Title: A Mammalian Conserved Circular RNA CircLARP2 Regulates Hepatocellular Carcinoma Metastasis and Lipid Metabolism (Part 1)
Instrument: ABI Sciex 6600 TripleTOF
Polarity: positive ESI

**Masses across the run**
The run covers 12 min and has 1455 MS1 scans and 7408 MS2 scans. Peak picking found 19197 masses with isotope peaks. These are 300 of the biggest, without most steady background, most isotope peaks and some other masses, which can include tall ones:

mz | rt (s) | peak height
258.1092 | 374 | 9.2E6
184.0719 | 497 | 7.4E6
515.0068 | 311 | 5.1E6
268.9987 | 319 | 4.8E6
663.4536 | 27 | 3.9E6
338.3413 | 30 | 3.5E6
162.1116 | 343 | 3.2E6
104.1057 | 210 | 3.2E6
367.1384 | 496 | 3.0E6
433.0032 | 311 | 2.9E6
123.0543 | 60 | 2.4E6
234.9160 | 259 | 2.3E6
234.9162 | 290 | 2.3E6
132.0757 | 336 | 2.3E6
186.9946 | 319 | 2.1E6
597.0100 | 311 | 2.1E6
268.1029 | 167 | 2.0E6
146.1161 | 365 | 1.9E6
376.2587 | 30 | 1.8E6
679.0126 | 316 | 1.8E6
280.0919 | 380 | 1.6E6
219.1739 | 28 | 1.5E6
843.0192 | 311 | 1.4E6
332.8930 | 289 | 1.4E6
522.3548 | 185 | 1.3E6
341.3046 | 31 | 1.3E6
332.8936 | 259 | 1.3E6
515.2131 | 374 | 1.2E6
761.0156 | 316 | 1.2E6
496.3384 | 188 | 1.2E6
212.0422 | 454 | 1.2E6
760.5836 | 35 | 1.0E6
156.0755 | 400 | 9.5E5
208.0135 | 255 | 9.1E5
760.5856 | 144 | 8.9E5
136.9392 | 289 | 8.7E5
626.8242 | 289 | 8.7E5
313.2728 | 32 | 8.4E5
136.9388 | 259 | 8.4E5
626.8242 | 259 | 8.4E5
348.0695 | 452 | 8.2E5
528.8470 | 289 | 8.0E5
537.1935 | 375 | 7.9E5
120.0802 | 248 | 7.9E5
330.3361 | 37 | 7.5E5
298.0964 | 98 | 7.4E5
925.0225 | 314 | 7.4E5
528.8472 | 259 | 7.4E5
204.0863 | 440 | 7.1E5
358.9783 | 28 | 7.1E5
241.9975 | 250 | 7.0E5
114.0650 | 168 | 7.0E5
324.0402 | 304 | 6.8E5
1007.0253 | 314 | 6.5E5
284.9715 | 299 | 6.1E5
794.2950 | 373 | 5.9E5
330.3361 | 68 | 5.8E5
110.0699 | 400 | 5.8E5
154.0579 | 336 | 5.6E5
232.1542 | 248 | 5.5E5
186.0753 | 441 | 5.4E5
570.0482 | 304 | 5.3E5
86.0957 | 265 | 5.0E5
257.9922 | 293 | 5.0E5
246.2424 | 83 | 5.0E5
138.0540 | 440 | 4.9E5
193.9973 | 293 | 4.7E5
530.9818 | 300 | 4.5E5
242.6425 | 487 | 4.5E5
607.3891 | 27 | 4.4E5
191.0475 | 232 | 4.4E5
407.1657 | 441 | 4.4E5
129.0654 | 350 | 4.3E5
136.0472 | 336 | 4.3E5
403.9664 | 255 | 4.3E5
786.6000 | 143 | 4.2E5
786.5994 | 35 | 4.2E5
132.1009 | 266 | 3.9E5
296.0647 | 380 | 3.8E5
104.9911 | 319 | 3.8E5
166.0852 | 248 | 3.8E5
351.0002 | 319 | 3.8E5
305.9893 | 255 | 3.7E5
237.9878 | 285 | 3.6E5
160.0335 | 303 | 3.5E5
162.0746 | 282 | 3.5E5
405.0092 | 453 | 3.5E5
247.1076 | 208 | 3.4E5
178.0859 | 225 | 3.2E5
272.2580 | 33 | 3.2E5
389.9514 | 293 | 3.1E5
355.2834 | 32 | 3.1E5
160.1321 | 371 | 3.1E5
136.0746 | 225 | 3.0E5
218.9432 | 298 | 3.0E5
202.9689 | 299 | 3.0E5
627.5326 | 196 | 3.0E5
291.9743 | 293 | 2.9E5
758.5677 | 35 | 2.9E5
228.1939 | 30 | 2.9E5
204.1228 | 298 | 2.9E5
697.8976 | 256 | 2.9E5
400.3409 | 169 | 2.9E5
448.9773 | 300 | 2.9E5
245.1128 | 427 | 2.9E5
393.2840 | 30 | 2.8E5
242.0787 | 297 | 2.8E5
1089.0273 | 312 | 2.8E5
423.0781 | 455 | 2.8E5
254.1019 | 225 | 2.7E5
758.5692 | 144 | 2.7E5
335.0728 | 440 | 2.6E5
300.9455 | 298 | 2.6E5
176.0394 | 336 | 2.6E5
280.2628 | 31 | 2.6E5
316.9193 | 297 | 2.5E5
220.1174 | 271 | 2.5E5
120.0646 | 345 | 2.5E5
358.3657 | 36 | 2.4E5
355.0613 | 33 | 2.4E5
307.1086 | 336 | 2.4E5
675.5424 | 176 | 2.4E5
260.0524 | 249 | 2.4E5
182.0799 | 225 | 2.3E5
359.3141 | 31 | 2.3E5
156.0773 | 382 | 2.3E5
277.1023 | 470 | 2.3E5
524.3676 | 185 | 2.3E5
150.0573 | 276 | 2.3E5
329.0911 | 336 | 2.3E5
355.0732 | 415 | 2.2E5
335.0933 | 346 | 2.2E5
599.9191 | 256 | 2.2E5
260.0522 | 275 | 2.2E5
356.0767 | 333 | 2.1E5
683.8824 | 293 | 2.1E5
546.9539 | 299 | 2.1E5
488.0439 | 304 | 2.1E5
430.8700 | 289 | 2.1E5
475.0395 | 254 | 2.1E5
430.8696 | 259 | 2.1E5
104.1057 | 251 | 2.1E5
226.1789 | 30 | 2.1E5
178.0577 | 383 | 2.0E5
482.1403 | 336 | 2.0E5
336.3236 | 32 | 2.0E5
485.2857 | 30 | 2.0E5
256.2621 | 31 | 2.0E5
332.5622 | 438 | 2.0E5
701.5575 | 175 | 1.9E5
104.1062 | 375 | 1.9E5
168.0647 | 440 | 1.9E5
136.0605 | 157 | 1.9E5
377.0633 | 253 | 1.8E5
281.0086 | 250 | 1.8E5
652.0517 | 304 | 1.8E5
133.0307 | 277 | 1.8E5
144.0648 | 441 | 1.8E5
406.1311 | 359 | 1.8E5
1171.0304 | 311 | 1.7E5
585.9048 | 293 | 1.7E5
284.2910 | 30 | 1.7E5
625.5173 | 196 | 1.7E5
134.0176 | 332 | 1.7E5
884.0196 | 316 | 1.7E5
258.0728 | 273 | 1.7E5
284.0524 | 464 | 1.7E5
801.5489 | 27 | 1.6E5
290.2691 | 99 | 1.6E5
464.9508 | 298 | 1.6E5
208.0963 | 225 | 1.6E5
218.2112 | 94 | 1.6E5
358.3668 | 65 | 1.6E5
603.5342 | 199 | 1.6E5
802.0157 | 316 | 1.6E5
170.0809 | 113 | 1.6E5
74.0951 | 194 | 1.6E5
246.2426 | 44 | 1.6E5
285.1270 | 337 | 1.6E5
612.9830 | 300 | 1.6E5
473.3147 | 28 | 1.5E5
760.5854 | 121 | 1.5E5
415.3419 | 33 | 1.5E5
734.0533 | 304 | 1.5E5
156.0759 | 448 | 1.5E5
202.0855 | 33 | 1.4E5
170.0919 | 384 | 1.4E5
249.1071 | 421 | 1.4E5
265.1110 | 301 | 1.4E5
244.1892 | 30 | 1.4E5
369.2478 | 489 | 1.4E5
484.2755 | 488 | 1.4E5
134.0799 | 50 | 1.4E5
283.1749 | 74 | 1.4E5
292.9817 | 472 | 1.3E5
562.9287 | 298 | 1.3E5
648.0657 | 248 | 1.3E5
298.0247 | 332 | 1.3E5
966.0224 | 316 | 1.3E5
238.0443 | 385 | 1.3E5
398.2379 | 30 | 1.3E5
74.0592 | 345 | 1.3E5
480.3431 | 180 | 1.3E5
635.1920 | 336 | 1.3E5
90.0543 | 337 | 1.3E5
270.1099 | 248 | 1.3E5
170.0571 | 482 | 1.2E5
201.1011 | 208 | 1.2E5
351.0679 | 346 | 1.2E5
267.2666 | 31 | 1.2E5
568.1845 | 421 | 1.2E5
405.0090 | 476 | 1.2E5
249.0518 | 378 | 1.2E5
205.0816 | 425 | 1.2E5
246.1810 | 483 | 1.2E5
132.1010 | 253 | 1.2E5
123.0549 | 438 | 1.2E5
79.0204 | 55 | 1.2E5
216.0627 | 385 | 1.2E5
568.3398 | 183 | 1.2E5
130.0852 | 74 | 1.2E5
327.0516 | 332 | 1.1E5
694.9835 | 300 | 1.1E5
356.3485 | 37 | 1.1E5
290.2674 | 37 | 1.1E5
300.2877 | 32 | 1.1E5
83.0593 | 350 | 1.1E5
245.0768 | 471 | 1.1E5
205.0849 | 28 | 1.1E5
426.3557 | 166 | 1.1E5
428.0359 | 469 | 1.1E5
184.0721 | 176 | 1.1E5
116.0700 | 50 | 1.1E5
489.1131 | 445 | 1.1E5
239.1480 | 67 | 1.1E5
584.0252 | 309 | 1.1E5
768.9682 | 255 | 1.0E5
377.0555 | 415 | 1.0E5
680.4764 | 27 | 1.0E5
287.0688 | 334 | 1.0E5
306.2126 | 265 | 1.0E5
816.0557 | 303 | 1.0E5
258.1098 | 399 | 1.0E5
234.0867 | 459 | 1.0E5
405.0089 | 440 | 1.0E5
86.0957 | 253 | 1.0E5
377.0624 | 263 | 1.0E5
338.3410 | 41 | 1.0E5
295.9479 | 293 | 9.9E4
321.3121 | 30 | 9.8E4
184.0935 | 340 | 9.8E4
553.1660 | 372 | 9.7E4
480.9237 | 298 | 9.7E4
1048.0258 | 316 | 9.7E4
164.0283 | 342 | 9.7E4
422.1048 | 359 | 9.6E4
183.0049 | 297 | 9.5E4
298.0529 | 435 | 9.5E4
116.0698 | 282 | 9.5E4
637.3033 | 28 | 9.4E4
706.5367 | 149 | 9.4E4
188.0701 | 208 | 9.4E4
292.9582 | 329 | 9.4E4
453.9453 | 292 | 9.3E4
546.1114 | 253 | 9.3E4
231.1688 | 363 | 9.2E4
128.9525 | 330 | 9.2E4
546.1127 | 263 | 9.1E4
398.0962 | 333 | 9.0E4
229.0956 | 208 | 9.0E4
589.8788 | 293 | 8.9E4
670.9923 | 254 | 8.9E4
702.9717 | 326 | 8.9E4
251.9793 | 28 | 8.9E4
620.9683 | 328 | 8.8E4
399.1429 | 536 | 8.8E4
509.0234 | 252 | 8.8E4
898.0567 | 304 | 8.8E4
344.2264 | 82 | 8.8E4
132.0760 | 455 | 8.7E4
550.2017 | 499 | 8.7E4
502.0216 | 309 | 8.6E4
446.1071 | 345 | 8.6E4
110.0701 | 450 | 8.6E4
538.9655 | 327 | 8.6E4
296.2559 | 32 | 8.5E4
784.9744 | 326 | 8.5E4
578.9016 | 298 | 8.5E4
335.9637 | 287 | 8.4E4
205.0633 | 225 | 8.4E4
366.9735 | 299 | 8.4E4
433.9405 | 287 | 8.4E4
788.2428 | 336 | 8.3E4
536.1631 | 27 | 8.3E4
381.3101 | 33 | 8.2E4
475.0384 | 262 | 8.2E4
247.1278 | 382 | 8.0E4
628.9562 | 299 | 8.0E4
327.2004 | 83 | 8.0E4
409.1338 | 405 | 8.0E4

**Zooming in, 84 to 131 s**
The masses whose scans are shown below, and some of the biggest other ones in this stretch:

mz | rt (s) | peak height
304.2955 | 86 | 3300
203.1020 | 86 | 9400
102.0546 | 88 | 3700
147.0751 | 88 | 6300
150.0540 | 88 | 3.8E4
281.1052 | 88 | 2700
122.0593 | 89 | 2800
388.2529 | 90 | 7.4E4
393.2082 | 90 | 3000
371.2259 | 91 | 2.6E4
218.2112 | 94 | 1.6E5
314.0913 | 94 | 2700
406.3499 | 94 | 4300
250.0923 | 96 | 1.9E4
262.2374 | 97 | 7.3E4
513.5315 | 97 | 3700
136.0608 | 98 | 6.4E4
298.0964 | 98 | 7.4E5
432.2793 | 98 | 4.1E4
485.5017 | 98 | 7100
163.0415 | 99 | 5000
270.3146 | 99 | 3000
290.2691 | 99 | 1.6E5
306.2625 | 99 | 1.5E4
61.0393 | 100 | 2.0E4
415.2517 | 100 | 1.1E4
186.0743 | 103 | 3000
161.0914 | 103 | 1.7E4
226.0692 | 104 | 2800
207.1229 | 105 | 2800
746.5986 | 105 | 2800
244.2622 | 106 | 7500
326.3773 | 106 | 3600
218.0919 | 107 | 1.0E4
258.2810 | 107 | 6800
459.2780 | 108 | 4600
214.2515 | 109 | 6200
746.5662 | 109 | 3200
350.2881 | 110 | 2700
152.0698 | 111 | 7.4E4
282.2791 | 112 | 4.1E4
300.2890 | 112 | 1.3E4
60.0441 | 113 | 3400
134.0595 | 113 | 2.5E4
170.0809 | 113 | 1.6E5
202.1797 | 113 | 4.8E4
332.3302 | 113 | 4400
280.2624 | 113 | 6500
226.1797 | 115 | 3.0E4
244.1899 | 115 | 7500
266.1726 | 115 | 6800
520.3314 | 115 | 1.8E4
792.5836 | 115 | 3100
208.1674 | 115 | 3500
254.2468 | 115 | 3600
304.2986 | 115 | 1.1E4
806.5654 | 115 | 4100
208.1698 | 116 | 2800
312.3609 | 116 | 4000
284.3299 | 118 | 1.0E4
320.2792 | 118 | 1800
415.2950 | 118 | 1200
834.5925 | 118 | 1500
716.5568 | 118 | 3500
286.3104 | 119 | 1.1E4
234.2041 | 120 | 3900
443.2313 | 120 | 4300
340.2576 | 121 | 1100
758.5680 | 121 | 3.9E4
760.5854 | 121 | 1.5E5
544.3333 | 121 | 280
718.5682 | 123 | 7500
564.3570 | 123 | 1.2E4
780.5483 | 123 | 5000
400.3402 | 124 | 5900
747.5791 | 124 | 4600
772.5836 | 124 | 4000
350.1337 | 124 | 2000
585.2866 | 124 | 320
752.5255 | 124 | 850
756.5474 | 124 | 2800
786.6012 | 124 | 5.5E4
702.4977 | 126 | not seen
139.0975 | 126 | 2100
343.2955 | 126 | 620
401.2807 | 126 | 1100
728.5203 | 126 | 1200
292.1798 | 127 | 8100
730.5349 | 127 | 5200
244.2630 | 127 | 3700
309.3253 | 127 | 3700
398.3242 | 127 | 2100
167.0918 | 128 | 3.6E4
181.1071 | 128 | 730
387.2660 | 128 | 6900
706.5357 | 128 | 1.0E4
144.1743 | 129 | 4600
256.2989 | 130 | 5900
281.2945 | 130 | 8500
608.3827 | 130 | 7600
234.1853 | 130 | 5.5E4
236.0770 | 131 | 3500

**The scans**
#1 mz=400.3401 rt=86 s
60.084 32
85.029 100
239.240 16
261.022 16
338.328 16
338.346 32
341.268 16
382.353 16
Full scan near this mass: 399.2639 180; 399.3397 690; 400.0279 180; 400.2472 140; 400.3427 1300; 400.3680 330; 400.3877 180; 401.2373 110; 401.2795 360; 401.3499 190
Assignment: Best ion formula, uncertain: C23H46NO4+. A better scan would help confirm this. The spectrum may be mixed.

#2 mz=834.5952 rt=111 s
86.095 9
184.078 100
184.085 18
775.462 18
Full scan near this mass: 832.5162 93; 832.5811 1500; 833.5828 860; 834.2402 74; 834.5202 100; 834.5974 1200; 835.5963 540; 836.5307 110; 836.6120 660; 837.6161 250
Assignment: Best ion formula, uncertain: C48H85NO8P+.

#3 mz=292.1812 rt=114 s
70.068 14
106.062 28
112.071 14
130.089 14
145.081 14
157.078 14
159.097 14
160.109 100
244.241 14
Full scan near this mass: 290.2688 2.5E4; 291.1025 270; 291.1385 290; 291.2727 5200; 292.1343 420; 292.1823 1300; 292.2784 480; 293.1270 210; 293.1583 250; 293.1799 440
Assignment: Best ion formula, uncertain: C19H22N3+. Some main peaks are unassigned, so the spectrum may be mixed. The spectrum may be mixed.

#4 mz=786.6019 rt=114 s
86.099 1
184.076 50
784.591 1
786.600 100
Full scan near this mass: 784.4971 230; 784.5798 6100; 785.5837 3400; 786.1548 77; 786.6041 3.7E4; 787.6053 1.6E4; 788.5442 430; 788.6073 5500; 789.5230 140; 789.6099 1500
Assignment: Best ion formula, uncertain: C44H85NO8P+. Confidence 0.84.
Assigned peaks: 786.600 C44H85NO8P+ (precursor); 184.076 C12H10NO+

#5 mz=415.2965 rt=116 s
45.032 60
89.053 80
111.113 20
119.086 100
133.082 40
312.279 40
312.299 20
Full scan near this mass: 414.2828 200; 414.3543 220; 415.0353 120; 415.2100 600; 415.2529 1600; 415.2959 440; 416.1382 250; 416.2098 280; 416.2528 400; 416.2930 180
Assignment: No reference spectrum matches. Formula: undetermined. Small ions: 119.086 C9H11+, 45.032 C2H5O+. The spectrum may be mixed.

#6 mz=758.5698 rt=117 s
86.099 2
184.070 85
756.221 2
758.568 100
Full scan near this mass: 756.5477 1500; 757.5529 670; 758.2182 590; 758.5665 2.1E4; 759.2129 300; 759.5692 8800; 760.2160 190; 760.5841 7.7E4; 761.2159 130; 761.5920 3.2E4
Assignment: The ion is C42H81NO8P+. A better scan would help confirm this.

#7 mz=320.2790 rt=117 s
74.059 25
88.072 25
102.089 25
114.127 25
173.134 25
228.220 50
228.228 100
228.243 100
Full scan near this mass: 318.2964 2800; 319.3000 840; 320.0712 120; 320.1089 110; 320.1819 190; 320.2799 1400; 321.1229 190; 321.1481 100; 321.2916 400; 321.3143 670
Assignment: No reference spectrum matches. Formula: undetermined. Small ions: 114.127 C7H16N+, 74.059 C3H8NO+.

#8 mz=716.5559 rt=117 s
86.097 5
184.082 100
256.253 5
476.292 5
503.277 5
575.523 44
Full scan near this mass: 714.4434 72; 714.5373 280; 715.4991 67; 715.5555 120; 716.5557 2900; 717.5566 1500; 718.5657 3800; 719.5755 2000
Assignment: The ion is C40H79NO7P+. A better scan would help confirm this.

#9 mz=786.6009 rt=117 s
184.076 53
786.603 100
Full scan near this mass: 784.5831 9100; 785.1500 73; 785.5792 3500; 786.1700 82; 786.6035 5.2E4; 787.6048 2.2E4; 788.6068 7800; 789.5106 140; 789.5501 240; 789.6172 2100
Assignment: The ion is C44H85NO8P+. Confidence 0.93. Likely class: Glycerophospholipids.
Assigned peaks: 786.603 C44H85NO8P+ (precursor); 184.076 C12H10NO+

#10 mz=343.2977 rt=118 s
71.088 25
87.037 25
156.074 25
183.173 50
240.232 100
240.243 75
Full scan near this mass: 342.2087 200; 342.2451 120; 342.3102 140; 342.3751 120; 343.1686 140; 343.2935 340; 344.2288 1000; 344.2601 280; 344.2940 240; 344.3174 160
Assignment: Best ion formula, uncertain: C19H39N2O3+. Confidence 0.66.
Assigned peaks: 240.232 C15H30NO+; 183.173 C12H23O+

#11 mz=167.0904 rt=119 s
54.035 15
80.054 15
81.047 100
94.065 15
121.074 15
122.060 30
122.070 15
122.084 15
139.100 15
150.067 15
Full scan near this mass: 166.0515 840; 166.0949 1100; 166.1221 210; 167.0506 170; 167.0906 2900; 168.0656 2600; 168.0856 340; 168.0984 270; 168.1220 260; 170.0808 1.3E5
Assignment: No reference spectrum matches. Formula: undetermined. Neutral losses: CH3NO to 122.070. Small ions: 54.035 C3H4N+.

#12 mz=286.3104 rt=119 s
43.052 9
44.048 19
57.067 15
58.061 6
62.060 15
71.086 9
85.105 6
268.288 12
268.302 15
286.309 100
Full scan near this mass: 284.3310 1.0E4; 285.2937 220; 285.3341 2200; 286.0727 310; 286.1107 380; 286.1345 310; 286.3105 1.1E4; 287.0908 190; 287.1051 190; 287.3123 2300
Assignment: Ion C18H40NO+, likely [M+H]+ of C18H39NO; structure open.

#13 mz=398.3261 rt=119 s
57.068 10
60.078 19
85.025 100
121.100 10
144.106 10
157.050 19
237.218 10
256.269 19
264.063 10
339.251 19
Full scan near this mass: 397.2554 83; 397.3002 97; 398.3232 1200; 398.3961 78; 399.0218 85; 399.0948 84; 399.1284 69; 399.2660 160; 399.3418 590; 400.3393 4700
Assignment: The ion is C23H44NO4+. A better scan would help confirm this. Some main peaks are unassigned, so the spectrum may be mixed.

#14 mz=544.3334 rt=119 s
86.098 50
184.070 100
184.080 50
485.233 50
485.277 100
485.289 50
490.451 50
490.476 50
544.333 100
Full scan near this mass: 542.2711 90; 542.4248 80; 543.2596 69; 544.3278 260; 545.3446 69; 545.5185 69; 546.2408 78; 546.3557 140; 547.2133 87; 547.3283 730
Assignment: Best ion formula, uncertain: C26H52NNaO7P+. A better scan would help confirm this.

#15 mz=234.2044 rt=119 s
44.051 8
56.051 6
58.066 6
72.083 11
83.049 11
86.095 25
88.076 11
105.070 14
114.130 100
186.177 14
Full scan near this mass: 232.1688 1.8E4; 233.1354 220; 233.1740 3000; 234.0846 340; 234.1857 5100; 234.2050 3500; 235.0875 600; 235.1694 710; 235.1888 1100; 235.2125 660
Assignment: The ion is C12H28NO3+. A better scan would help confirm this. Some main peaks are unassigned, so the spectrum may be mixed. The spectrum may be mixed.

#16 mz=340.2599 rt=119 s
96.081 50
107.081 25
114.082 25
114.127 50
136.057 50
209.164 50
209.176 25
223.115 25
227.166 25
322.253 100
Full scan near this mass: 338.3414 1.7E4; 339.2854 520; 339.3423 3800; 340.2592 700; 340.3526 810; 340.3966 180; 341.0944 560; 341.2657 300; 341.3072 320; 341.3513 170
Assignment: The ion is C18H34N3O3+. Confidence 0.97. Likely class: Lactams. A better scan would help confirm this. The spectrum may be mixed.
Assigned peaks: 209.164 C12H21N2O+; 114.127 C7H16N+; 107.081 C3H11N2O2+; 96.081 C6H10N+

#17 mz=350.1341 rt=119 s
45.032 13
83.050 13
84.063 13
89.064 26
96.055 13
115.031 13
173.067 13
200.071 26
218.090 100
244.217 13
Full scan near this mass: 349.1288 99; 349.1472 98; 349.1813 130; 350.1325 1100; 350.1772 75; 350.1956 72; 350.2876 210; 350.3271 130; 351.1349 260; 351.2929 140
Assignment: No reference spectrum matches. Formula: undetermined. Small ions: 83.050 C5H7O+, 45.032 C2H5O+.

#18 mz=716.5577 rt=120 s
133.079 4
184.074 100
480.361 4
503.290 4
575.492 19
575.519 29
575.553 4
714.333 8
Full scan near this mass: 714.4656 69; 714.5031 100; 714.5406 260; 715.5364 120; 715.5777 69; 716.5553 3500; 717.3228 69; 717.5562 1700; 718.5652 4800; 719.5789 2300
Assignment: [M+H]+ of PC O-32:2, C40H78NO7P (rule-based lipid annotation).

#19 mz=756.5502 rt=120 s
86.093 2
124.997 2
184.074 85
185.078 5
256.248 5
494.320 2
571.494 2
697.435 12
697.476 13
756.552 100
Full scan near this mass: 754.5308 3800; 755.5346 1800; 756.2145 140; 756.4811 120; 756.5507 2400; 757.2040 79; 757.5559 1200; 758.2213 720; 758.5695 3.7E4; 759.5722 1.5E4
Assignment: Ion C42H79NO8P+, likely [M+H]+ of C42H78NO8P; structure open. Confidence 0.94.
Assigned peaks: 756.552 C42H79NO8P+ (precursor); 697.476 C39H70O8P+ (loss of C3H9N)

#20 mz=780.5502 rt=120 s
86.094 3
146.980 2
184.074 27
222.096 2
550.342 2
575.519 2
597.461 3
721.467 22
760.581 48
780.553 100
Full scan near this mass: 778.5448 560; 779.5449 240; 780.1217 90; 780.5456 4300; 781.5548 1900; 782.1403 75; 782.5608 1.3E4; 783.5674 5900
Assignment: The ion is C42H80NNaO8P+.

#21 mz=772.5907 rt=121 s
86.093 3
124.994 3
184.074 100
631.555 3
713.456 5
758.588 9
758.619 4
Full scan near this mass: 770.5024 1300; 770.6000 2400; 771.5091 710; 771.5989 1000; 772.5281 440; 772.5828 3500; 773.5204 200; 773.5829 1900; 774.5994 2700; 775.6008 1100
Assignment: Ion C43H83NO8P+, likely [M+H]+ of C43H82NO8P; structure open. Confidence 0.91. Likely class: Glycerophospholipids. A better scan would help confirm this.

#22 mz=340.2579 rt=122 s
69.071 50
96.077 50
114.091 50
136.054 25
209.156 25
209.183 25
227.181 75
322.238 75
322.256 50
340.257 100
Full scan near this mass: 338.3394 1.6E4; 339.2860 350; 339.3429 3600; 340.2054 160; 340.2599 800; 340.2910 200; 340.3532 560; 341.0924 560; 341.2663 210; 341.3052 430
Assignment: The ion is C18H34N3O3+. A better scan would help confirm this. The spectrum may be mixed.

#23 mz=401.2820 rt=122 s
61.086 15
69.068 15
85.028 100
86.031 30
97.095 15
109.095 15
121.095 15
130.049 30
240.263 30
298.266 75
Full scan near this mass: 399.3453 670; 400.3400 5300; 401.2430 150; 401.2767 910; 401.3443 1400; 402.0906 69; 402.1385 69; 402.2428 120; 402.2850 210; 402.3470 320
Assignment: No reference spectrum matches. Tentative formulas, best first: C21H41N2O3S+ 0.19; C24H37N2O3+ 0.11. Small ions: 121.095 C4H13N2O2+, 69.068 C5H9+.

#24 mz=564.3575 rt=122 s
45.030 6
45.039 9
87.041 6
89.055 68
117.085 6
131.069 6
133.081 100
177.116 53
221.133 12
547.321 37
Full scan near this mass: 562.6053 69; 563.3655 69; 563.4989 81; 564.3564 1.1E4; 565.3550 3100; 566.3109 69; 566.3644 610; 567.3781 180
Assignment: Best ion formula, uncertain: C24H54NO13+. Another ion of the same compound would help confirm this. Some main peaks are unassigned, so the spectrum may be mixed.

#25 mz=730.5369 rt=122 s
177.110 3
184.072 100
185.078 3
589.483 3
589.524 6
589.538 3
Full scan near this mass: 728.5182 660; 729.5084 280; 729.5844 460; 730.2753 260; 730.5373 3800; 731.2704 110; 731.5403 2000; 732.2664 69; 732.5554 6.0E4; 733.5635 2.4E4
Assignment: The ion is C40H77NO8P+. Confidence 1.00. Likely class: Glycerophospholipids.
Assigned peaks: 184.072 C5H15NO4P+

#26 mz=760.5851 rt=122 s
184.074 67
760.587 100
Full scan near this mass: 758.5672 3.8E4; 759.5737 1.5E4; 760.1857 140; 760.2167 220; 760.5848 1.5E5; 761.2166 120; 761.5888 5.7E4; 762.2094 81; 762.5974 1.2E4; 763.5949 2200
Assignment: Ion C42H83NO8P+, likely [M+H]+ of C42H82NO8P; structure open. Confidence 0.84.

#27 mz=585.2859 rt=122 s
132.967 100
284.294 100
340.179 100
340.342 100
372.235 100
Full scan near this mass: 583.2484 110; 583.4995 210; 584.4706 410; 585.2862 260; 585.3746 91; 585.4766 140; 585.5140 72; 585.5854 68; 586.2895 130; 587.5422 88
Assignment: The ion is C24H50KO13+. Another ion of the same compound would help confirm this. The spectrum may be mixed.

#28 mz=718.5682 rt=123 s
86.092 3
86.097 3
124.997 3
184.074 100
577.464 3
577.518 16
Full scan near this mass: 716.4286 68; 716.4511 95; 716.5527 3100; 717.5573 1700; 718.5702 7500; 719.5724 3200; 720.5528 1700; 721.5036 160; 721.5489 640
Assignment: Ion C40H81NO7P+, likely [M+H]+ of C40H80NO7P; structure open. Confidence 0.96.
Assigned peaks: 577.518 C37H69O4+

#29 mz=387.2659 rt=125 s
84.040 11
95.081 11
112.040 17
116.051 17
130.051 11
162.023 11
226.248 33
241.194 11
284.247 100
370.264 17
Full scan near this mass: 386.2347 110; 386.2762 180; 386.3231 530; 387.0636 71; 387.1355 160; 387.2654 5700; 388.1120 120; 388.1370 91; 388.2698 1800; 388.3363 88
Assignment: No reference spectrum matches. Formula: undetermined. Small ions: 112.040 C5H6NO2+.

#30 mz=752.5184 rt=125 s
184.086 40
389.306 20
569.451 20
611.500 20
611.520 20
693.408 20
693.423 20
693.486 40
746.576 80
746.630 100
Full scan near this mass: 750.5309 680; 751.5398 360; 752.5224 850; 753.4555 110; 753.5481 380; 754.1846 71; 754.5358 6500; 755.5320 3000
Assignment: The ion is C40H76NNaO8P+. Another ion of the same compound would help confirm this.

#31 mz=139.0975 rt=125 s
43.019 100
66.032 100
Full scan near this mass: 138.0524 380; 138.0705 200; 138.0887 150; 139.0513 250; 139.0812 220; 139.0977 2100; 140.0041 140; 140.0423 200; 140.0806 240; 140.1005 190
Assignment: Best ion formula, uncertain: C6H11N4+. A better scan would help confirm this. Some main peaks are unassigned, so the spectrum may be mixed.

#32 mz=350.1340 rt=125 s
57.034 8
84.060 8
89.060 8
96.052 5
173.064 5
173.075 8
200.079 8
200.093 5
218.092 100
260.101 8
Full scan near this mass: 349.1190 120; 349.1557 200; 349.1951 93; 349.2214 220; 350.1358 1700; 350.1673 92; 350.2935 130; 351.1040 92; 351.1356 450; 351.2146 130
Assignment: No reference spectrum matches. Formula: undetermined. Neutral losses: C5H8O4 to 218.092. Small ions: 89.060 C4H9O2+, 57.034 C3H5O+.

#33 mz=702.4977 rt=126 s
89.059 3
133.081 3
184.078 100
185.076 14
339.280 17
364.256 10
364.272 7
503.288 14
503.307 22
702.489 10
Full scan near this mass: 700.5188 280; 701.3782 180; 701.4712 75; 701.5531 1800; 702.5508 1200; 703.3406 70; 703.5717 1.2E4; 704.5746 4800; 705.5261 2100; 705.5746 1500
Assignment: Best ion formula, uncertain: C34H72NO13+. The call may need more than this one scan. Some main peaks are unassigned, so the spectrum may be mixed.

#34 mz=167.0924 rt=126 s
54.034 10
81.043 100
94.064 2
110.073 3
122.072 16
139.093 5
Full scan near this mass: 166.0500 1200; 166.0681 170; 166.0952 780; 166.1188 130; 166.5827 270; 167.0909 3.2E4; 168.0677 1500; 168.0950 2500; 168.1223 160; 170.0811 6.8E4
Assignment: Best ion formula, uncertain: C7H11N4O+. A better scan would help confirm this. Some main peaks are unassigned, so the spectrum may be mixed.

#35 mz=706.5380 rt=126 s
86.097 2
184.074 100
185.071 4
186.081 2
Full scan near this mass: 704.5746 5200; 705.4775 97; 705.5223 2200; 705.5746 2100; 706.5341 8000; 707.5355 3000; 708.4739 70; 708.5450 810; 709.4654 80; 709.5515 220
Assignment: phosphatidylcholine; PC 30:0; C38H76NO8P; [M+H]+.

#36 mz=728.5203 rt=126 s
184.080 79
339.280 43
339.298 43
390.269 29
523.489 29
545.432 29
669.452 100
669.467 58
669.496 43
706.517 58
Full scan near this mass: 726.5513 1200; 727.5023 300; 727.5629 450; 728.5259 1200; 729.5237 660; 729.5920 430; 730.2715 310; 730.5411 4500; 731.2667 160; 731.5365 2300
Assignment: The ion is C38H76NNaO8P+. Another ion of the same compound would help confirm this.

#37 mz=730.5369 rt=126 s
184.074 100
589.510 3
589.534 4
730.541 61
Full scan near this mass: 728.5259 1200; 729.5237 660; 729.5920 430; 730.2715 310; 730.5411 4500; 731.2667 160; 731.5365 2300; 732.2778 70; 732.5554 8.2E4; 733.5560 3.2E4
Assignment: phosphatidylcholine; PC 32:2; C40H76NO8P; [M+H]+. Only the total of carbons and double bonds is known.

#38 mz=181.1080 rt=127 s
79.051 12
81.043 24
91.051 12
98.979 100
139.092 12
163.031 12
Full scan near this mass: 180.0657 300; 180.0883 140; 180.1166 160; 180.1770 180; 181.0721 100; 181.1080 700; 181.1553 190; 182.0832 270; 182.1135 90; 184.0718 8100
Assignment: Best ion formula, uncertain: C8H13N4O+. Another ion of the same compound would help confirm this. Some main peaks are unassigned, so the spectrum may be mixed.

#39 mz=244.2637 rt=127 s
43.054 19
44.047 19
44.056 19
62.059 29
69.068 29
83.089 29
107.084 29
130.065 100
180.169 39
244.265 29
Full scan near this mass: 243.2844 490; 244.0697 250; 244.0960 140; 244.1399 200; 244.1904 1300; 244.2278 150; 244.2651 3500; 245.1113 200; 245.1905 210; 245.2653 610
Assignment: Best ion formula, uncertain: C15H34NO+. A better scan would help confirm this. Some main peaks are unassigned, so the spectrum may be mixed.

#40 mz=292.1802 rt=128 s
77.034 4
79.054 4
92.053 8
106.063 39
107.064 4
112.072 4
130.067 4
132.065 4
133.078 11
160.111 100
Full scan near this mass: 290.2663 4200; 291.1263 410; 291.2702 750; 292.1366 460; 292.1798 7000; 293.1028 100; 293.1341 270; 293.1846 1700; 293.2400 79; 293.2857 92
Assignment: Tentatively CN(N=CC1=[N+](C)c2ccccc2C1(C)C)c1ccccc1 (C19H22N3, [M]+). A better scan would help confirm this. Confidence 0.59.
Assigned peaks: 160.111 C11H14N+
Ranked candidates for C19H22N3 [M]+: CN(N=CC1=[N+](C)c2ccccc2C1(C)C)c1ccccc1, p=59%; none of these, p=41%

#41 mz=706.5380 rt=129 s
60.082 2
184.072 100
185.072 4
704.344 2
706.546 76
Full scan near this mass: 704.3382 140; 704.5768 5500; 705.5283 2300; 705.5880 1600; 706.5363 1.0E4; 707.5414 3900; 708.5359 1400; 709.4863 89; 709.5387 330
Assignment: [M+H]+ of PC 30:0, C38H76NO8P (rule-based lipid annotation). Sum composition; the individual chains are not resolved.
Assigned peaks: 184.072 C5H15NO4P+

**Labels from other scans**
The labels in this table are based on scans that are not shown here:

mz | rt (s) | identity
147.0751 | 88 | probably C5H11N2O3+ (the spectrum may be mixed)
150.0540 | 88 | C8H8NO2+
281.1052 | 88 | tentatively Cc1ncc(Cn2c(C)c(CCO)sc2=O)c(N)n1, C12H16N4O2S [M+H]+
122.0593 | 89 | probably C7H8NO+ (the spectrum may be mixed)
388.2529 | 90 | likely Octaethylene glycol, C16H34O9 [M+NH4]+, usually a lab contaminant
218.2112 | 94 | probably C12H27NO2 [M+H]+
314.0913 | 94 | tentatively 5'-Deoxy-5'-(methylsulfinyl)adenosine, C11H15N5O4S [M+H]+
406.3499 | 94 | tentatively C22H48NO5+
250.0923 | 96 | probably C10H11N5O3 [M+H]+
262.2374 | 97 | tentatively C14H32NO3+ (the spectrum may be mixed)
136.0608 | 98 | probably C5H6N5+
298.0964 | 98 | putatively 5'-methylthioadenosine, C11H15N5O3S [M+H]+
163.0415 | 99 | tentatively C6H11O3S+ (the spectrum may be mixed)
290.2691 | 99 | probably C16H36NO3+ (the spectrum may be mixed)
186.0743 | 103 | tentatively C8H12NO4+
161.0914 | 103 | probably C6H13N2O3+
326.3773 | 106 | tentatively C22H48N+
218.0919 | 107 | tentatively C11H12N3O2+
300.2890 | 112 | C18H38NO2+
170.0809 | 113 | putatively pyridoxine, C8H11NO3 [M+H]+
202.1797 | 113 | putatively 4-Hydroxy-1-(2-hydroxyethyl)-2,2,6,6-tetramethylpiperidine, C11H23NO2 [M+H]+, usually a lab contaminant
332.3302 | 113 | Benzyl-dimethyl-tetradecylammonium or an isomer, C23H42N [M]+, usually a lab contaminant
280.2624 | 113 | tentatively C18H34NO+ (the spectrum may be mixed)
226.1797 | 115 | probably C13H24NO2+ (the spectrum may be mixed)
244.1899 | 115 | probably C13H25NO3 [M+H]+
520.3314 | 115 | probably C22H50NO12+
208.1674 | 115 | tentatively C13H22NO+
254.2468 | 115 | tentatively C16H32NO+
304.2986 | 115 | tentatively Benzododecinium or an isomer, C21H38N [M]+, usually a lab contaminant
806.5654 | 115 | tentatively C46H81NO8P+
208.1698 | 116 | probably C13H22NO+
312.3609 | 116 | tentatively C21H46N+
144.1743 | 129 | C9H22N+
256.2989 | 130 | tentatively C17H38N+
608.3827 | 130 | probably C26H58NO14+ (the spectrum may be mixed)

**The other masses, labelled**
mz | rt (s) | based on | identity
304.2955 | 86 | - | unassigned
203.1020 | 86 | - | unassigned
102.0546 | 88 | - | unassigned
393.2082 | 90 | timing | probably [M+Na]+ of the molecule that gives 388.2529 (likely Octaethylene glycol), usually a lab contaminant
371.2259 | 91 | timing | probably [M+H]+ of the molecule that gives 388.2529 (likely Octaethylene glycol), usually a lab contaminant
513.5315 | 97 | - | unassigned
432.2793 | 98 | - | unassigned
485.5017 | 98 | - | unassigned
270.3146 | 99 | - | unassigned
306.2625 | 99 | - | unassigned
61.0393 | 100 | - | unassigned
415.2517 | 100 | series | likely a PEG-type polymer or detergent, one of a series 44.026 Da apart in neutral mass
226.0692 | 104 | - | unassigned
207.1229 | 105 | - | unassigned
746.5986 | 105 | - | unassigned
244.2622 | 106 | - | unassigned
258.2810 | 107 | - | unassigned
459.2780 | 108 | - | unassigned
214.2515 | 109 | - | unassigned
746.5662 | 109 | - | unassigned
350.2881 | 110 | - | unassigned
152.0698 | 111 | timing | probably [M+H-H2O]+ of the molecule that gives 170.0809 (putatively pyridoxine)
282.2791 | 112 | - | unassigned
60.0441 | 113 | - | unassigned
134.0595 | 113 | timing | probably [M+H-2H2O]+ of the molecule that gives 170.0809 (putatively pyridoxine)
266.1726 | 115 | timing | probably [M+Na]+ of the molecule that gives 244.1899 (C13H25NO3)
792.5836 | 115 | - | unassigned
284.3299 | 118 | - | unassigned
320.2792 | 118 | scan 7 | unassigned
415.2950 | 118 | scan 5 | unassigned
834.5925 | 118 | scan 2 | tentatively C48H85NO8P+
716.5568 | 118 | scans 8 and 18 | PC O-32:2, C40H78NO7P [M+H]+
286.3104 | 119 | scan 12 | probably C18H39NO [M+H]+
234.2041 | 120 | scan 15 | probably C12H28NO3+ (the spectrum may be mixed)
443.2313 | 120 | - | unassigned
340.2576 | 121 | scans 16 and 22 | probably C18H34N3O3+ (the spectrum may be mixed)
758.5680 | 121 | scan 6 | probably C42H81NO8P+
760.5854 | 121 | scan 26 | probably C42H82NO8P [M+H]+
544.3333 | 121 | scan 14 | tentatively C26H52NNaO7P+
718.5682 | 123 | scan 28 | probably C40H80NO7P [M+H]+
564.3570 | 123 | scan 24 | tentatively C24H54NO13+ (the spectrum may be mixed)
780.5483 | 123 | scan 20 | probably C42H80NNaO8P+
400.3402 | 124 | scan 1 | tentatively C23H46NO4+ (the spectrum may be mixed)
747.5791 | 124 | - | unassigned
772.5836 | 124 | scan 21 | probably C43H82NO8P [M+H]+
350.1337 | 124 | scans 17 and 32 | unassigned
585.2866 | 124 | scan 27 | probably C24H50KO13+ (the spectrum may be mixed)
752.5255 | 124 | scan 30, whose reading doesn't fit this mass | unassigned
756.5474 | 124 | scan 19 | probably C42H78NO8P [M+H]+
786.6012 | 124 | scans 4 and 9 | tentatively C44H85NO8P+
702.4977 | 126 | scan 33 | tentatively C34H72NO13+ (the spectrum may be mixed) (not in the survey scan, so doubtful)
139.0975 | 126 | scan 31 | tentatively C6H11N4+ (the spectrum may be mixed)
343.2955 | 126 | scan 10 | tentatively C19H39N2O3+
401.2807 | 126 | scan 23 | unassigned
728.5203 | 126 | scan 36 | probably C38H76NNaO8P+
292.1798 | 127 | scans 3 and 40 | tentatively CN(N=CC1=[N+](C)c2ccccc2C1(C)C)c1ccccc1, C19H22N3 [M]+
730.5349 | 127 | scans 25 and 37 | PC 32:2, C40H76NO8P [M+H]+
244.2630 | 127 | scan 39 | tentatively C15H34NO+ (the spectrum may be mixed)
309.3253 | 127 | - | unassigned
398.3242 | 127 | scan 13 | probably C23H44NO4+ (the spectrum may be mixed)
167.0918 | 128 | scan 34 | tentatively C7H11N4O+ (the spectrum may be mixed)
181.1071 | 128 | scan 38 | tentatively C8H13N4O+ (the spectrum may be mixed)
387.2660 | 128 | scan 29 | unassigned
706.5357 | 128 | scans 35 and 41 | PC 30:0, C38H76NO8P [M+H]+
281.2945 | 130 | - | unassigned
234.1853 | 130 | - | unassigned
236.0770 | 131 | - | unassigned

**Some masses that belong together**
- At 90 s, 3 masses probably come from one molecule, likely Octaethylene glycol (C16H34O9), usually a lab contaminant: 388.2529 [M+NH4]+, 371.2259 [M+H]+ and 393.2082 [M+Na]+.
- At 113 s, 3 masses probably come from one molecule, putatively pyridoxine (C8H11NO3): 170.0809 [M+H]+, 152.0698 [M+H-H2O]+ and 134.0595 [M+H-2H2O]+.
- At 115 s, 2 masses probably come from one molecule, C13H25NO3: 244.1899 [M+H]+ and 266.1726 [M+Na]+.